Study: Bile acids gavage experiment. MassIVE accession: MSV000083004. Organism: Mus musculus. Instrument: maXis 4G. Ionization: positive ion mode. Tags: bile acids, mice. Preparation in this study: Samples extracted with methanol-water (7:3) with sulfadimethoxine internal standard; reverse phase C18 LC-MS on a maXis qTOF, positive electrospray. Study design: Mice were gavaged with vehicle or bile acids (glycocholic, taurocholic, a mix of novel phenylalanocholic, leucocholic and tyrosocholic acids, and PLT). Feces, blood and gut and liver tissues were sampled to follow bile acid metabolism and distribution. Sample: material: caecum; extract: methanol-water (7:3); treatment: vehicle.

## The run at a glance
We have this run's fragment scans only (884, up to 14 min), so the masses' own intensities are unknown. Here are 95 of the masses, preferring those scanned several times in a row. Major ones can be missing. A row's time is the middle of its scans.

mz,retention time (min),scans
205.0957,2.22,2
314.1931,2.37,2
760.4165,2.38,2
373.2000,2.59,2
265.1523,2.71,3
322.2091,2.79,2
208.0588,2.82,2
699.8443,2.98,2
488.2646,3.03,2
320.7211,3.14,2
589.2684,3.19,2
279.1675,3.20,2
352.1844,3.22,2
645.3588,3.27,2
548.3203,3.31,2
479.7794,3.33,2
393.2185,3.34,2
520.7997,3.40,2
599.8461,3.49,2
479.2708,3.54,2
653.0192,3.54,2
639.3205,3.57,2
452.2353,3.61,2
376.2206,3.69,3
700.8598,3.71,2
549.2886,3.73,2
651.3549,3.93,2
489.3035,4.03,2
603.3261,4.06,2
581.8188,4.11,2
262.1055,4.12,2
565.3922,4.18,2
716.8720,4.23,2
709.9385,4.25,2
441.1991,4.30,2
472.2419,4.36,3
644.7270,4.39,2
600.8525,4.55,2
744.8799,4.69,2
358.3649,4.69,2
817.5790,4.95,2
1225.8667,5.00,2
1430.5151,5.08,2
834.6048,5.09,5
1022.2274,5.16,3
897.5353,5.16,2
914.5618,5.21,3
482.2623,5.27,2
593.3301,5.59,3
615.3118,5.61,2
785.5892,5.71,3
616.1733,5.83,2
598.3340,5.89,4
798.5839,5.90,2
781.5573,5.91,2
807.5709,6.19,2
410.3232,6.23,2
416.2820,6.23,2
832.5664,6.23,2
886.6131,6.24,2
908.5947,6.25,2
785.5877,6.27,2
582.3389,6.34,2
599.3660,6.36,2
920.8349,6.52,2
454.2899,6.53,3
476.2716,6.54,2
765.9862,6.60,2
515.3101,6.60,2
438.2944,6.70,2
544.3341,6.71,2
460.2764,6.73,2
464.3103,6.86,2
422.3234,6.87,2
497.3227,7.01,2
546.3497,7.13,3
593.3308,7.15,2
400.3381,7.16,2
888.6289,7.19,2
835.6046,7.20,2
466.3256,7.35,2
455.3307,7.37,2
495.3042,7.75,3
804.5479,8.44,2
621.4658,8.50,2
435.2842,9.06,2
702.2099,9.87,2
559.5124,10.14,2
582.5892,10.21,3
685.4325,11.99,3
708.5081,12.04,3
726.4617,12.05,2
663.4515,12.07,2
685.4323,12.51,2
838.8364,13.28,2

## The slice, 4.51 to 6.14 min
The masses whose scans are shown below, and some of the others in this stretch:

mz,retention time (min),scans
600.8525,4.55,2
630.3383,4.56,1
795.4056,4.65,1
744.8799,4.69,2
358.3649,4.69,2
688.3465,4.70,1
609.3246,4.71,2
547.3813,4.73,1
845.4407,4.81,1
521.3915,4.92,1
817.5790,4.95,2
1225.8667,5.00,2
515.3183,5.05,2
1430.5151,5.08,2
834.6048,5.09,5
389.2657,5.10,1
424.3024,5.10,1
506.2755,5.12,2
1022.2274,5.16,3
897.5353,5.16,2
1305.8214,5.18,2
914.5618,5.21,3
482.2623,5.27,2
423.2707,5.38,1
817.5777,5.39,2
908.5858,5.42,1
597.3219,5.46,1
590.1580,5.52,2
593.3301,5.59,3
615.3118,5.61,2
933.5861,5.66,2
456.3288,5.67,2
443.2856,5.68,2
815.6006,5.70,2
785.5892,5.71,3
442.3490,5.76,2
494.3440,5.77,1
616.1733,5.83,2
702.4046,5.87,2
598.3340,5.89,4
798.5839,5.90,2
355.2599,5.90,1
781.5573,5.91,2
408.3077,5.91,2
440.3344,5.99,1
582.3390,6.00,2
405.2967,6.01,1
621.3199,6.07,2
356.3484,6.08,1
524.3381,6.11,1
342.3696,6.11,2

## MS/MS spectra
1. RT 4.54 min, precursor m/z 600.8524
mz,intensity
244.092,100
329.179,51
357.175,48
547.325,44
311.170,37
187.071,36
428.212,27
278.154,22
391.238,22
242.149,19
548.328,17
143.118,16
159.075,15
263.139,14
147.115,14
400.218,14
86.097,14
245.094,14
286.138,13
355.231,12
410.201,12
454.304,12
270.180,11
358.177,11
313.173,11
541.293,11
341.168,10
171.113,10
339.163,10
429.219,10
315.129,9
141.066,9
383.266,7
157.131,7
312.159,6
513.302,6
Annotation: Small ions: 141.066 C6H9N2O2+, 86.097 C5H12N+.

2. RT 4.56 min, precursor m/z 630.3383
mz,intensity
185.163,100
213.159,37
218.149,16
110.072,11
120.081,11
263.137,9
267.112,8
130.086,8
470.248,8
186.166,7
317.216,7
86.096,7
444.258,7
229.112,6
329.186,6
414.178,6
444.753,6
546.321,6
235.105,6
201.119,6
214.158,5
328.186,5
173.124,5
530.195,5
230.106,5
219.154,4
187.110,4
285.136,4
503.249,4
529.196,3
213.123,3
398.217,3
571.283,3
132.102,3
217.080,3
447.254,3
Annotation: Small ions: 120.081 C8H10N+, 86.096 C5H12N+.

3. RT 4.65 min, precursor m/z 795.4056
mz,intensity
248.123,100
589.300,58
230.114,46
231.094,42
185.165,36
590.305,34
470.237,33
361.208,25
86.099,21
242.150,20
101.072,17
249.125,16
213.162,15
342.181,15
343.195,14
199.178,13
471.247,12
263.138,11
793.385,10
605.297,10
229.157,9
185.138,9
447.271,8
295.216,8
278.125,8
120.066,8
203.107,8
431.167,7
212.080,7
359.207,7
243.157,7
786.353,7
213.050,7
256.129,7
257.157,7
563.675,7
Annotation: Small ions: 120.066 C4H10NO3+, 101.072 C4H9N2O+.

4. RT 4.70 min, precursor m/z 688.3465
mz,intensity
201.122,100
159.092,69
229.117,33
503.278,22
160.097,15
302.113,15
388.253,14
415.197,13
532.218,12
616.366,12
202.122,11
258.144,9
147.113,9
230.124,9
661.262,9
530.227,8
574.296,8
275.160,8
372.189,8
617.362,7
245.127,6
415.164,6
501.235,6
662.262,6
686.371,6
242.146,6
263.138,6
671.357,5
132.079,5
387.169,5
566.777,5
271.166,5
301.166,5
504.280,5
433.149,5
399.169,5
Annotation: Small ions: 159.092 C10H11N2+, 147.113 C6H15N2O2+.

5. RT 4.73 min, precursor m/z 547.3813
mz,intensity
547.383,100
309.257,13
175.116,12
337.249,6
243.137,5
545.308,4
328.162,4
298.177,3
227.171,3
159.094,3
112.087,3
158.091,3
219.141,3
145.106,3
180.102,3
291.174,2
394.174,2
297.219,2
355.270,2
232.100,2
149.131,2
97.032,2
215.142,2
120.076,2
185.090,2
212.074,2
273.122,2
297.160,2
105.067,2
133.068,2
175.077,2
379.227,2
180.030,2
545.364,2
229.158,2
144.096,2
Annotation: Tentative composition C30H51N4O5+.

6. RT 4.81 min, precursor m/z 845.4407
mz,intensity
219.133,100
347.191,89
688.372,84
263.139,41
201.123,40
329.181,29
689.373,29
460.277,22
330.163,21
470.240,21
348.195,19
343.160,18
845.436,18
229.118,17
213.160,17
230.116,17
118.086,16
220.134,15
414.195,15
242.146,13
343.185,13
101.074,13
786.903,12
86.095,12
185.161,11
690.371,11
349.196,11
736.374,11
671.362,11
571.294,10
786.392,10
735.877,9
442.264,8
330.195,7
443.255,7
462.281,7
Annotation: Small ions: 118.086 C5H12NO2+.

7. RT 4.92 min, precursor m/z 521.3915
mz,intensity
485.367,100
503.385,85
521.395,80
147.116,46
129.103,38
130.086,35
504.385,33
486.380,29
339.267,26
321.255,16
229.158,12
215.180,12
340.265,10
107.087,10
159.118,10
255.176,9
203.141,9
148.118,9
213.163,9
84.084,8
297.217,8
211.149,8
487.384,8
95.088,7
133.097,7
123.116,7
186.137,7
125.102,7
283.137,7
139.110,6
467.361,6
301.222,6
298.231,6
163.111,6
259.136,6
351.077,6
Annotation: Ion formula C30H53N2O5+; adduct and structure open. Estimated probability 1.00. Class: Steroids and steroid derivatives.
Annotated peaks:
- 107.087: C8H11+
- 123.116: C9H15+
- 129.103: C6H13N2O+
- 130.086: C6H12NO2+
- 133.097: C5H13N2O2+
- 159.118: C12H15+
- 163.111: C11H15O+
- 203.141: C9H19N2O3+
- 211.149: C16H19+
- 213.163: C16H21+
- 215.180: C16H23+
- 229.158: C16H21O+
- 255.176: C18H23O+
- 297.217: C16H29N2O3+
- 321.255: C19H33N2O2+
- 339.267: C19H35N2O3+
- 486.380: C30H50N2O3+•
- 503.385: C30H51N2O4+ (H2O lost)
- 521.395: C30H53N2O5+ (precursor)

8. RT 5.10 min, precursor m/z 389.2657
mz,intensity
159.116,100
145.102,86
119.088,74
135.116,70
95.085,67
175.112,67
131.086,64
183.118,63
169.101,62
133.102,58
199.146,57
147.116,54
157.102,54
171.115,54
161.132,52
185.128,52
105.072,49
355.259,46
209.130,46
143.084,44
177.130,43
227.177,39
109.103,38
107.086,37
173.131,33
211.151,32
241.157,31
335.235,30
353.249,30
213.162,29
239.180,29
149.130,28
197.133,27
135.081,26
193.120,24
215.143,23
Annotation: Ion formula C24H37O4+; adduct and structure open. This scan alone may not settle the call.

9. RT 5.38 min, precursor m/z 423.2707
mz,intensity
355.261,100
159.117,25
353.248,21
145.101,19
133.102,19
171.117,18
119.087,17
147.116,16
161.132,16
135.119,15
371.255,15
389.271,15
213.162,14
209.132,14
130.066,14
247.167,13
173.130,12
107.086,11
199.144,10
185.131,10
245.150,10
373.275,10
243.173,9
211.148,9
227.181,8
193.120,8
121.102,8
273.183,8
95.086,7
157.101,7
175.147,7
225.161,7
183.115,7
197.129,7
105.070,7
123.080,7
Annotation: Tentative composition C24H39O6+. This scan alone may not settle the call.

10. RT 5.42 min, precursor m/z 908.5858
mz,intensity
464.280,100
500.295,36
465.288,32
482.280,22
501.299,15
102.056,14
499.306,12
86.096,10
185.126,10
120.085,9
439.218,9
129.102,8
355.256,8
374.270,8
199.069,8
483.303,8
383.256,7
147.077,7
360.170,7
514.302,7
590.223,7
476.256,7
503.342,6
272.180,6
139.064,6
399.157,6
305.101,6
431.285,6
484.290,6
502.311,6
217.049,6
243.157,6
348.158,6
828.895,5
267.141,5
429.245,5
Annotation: Small ions: 147.077 C5H11N2O3+, 86.096 C5H12N+.

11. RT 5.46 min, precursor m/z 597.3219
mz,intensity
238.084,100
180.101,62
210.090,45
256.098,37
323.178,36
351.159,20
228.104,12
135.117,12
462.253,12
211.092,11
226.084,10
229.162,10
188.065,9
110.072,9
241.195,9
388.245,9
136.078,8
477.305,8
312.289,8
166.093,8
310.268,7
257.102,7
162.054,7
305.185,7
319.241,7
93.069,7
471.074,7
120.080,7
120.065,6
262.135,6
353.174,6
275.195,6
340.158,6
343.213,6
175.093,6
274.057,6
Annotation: Small ions: 135.117 C10H15+, 120.065 C4H10NO3+.

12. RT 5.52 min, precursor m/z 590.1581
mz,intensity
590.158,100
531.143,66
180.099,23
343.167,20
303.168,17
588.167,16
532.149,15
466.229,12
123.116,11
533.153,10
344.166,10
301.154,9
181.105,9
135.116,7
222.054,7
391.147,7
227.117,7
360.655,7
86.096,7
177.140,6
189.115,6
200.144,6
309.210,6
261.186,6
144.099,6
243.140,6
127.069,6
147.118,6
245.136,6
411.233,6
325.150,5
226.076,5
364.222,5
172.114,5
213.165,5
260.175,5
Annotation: Small ions: 123.116 C9H15+, 86.096 C5H12N+.

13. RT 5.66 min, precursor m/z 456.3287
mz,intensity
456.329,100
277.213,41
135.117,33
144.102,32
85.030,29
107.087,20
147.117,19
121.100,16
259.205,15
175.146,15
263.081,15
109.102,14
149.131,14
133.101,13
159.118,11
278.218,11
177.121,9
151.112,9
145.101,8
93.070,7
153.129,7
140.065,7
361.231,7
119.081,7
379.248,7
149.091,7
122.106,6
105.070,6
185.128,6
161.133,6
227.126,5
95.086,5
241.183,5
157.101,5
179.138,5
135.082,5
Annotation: CAR 18:2;O2, C25H45NO6, [M+H]+; acylcarnitine by its class-specific fragments.
Annotated peaks:
- 93.070: C7H9+
- 95.086: C7H11+
- 105.070: C8H9+
- 107.087: C8H11+
- 109.102: C8H13+
- 133.101: C10H13+
- 135.117: C10H15+
- 144.102: C7H14NO2+
- 145.101: C11H13+
- 147.117: C11H15+
- 151.112: C10H15O+
- 157.101: C12H13+
- 159.118: C12H15+
- 161.133: C12H17+
- 241.183: C17H23N+•
- 379.248: C22H35O5+
- 456.329: C25H46NO6+ (precursor)

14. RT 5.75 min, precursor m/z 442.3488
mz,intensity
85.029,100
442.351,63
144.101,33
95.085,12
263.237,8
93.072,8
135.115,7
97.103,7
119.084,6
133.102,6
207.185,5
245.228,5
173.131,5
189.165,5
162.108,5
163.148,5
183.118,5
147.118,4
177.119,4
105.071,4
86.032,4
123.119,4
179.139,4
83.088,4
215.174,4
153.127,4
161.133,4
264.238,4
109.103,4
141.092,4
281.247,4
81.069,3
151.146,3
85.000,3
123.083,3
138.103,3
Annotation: Level 3: CAR 18:1;O | C25H47NO5 | [M+H]+.
Annotated peaks:
- 85.029: C4H5O2+
- 95.085: C7H11+
- 105.071: C8H9+
- 133.102: C10H13+
- 144.101: C7H14NO2+
- 147.118: C11H15+
- 163.148: C12H19+
- 183.118: C14H15+
- 189.165: C14H21+
- 263.237: C18H31O+
- 442.351: C25H48NO5+ (precursor)

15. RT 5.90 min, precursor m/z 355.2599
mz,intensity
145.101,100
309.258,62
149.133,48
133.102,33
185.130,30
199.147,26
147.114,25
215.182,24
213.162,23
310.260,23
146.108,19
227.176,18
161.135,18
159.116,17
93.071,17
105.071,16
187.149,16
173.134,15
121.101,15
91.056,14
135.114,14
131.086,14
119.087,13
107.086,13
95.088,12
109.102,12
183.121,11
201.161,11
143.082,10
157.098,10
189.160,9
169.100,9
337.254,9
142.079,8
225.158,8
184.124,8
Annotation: Tentatively 12-Ketolithocholic acid, CC(CCC(=O)O)C1CCC2C3CCC4CC(O)CCC4(C)C3CC(=O)C12C (C24H38O4, [M+H-2H2O]+). Estimated probability 0.68.
Candidates for C24H38O4 [M+H-2H2O]+, with the chance of each:
- 12-Ketolithocholic acid, CC(CCC(=O)O)C1CCC2C3CCC4CC(O)CCC4(C)C3CC(=O)C12C 68%
- not listed 32%
Annotated peaks:
- 93.071: C7H9+
- 107.086: C8H11+
- 109.102: C8H13+
- 121.101: C9H13+
- 131.086: C10H11+
- 133.102: C10H13+
- 145.101: C11H13+
- 146.108: C11H14+•
- 149.133: C11H17+
- 187.149: C14H19+
- 199.147: C15H19+
- 309.258: C23H33+ (CH2O2 lost)
- 337.254: C24H33O+ (H2O lost)

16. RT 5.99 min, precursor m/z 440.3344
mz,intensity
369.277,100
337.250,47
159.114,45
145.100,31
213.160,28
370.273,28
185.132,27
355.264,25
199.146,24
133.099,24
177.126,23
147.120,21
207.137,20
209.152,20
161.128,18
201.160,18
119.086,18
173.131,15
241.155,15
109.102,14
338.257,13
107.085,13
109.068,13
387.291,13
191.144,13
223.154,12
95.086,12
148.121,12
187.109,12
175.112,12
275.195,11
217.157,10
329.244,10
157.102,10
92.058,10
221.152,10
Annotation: Ion formula C25H46NO5+; adduct and structure open.

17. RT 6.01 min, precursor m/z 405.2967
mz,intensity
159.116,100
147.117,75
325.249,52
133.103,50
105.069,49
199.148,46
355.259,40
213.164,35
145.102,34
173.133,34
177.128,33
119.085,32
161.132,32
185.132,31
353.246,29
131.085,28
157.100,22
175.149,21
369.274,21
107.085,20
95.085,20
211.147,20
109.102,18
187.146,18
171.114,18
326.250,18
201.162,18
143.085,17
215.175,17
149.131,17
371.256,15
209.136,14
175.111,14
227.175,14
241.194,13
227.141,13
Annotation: Tentatively methyl (3alpha)-3-hydroxy-12-oxocholan-24-oate, COC(=O)CCC(C)C1CCC2C3CCC4CC(O)CCC4(C)C3CC(=O)C12C (C25H40O4, [M+H]+). This scan alone may not settle the call. Estimated probability 0.56.
Candidates for C25H40O4 [M+H]+, with the chance of each:
- methyl (3alpha)-3-hydroxy-12-oxocholan-24-oate, COC(=O)CCC(C)C1CCC2C3CCC4CC(O)CCC4(C)C3CC(=O)C12C 56%
- 7b-Hydroxy-3-oxo-5b-cholan-24-oate, COC(=O)CCC(C)C1CCC2C3C(O)CC4CC(=O)CCC4(C)C3CCC12C 7%
- COC(=O)CCC(C)C1CCC2C3CCC4CCCCC4(C)C3C(O)C(=O)C12C 7%
- COC1CCC2(C)C(CCC3C2CC(=O)C2(C)C(C(C)CCC(=O)O)CCC32)C1 3%
- not listed 27%
Annotated peaks:
- 95.085: C7H11+
- 107.085: C8H11+
- 109.102: C8H13+
- 119.085: C9H11+
- 131.085: C10H11+
- 143.085: C11H11+
- 145.102: C11H13+
- 147.117: C11H15+
- 159.116: C12H15+
- 161.132: C12H17+
- 173.133: C13H17+
- 175.111: C12H15O+
- 175.149: C13H19+
- 177.128: C12H17O+
- 185.132: C14H17+
- 199.148: C15H19+
- 213.164: C16H21+

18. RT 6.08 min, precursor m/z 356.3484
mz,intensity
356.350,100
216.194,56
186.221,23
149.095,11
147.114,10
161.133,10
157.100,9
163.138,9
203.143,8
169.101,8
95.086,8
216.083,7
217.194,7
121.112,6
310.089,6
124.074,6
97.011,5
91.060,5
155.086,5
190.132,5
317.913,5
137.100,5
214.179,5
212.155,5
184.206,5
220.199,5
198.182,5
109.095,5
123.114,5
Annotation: Small ions: 155.086 C12H11+, 95.086 C7H11+.

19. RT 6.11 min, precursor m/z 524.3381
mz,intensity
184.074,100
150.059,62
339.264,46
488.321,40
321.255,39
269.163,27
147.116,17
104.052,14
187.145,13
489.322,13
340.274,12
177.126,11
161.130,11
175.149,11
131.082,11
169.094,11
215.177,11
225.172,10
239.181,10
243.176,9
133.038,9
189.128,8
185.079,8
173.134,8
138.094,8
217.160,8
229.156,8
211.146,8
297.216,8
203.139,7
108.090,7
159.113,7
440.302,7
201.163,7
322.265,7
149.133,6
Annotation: Precursor loses 2 H2O to 488.321. Small ions: 159.113 C7H15N2O2+, 149.133 C11H17+, 147.116 C11H15+.

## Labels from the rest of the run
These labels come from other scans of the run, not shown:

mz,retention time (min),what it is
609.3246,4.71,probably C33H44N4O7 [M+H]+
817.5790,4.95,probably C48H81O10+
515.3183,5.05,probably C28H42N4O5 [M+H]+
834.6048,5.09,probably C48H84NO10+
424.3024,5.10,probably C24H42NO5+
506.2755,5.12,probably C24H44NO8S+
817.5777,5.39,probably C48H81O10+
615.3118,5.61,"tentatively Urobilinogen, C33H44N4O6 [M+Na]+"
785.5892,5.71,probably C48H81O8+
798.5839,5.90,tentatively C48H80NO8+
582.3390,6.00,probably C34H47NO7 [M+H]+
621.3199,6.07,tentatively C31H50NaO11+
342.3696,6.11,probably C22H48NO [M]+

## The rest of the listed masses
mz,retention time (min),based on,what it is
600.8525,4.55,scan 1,unknown
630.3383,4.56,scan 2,unknown
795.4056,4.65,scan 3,unknown
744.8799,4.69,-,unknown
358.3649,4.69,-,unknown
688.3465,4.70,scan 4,unknown
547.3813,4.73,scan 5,tentatively C30H51N4O5+
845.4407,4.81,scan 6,unknown
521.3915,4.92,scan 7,C30H53N2O5+
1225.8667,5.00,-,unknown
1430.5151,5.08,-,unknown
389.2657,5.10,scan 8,probably C24H37O4+
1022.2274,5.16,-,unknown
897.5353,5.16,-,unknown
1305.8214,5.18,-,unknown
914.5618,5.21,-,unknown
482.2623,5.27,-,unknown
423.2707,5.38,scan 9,tentatively C24H39O6+
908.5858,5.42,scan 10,unknown
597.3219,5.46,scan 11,unknown
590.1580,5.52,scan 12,unknown
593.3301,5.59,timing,probably [M+H]+ of the molecule that gives 615.3118 (tentatively Urobilinogen)
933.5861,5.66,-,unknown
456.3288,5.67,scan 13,"CAR 18:2;O2, C25H45NO6 [M+H]+"
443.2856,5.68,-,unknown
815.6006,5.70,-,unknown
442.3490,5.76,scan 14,"CAR 18:1;O, C25H47NO5 [M+H]+"
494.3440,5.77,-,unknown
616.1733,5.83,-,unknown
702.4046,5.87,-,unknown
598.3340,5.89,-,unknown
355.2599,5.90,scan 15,"tentatively 12-Ketolithocholic acid, C24H38O4 [M+H-2H2O]+"
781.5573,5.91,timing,probably [2M+H]+ of the molecule that gives 355.2599 (tentatively 12-Ketolithocholic acid)
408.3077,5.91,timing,probably [M+NH4]+ of the molecule that gives 355.2599 (tentatively 12-Ketolithocholic acid)
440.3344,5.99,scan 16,probably C25H46NO5+
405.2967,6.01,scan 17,"tentatively methyl (3alpha)-3-hydroxy-12-oxocholan-24-oate, C25H40O4 [M+H]+"
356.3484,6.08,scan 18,unknown
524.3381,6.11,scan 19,unknown

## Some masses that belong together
- At 5.61 min, 2 masses probably come from one molecule, tentatively Urobilinogen (C33H44N4O6): 615.3118 [M+Na]+ and 593.3301 [M+H]+.
- At 5.90 min, 3 masses probably come from one molecule, tentatively 12-Ketolithocholic acid (C24H38O4): 355.2599 [M+H-2H2O]+, 408.3077 [M+NH4]+ and 781.5573 [2M+H]+.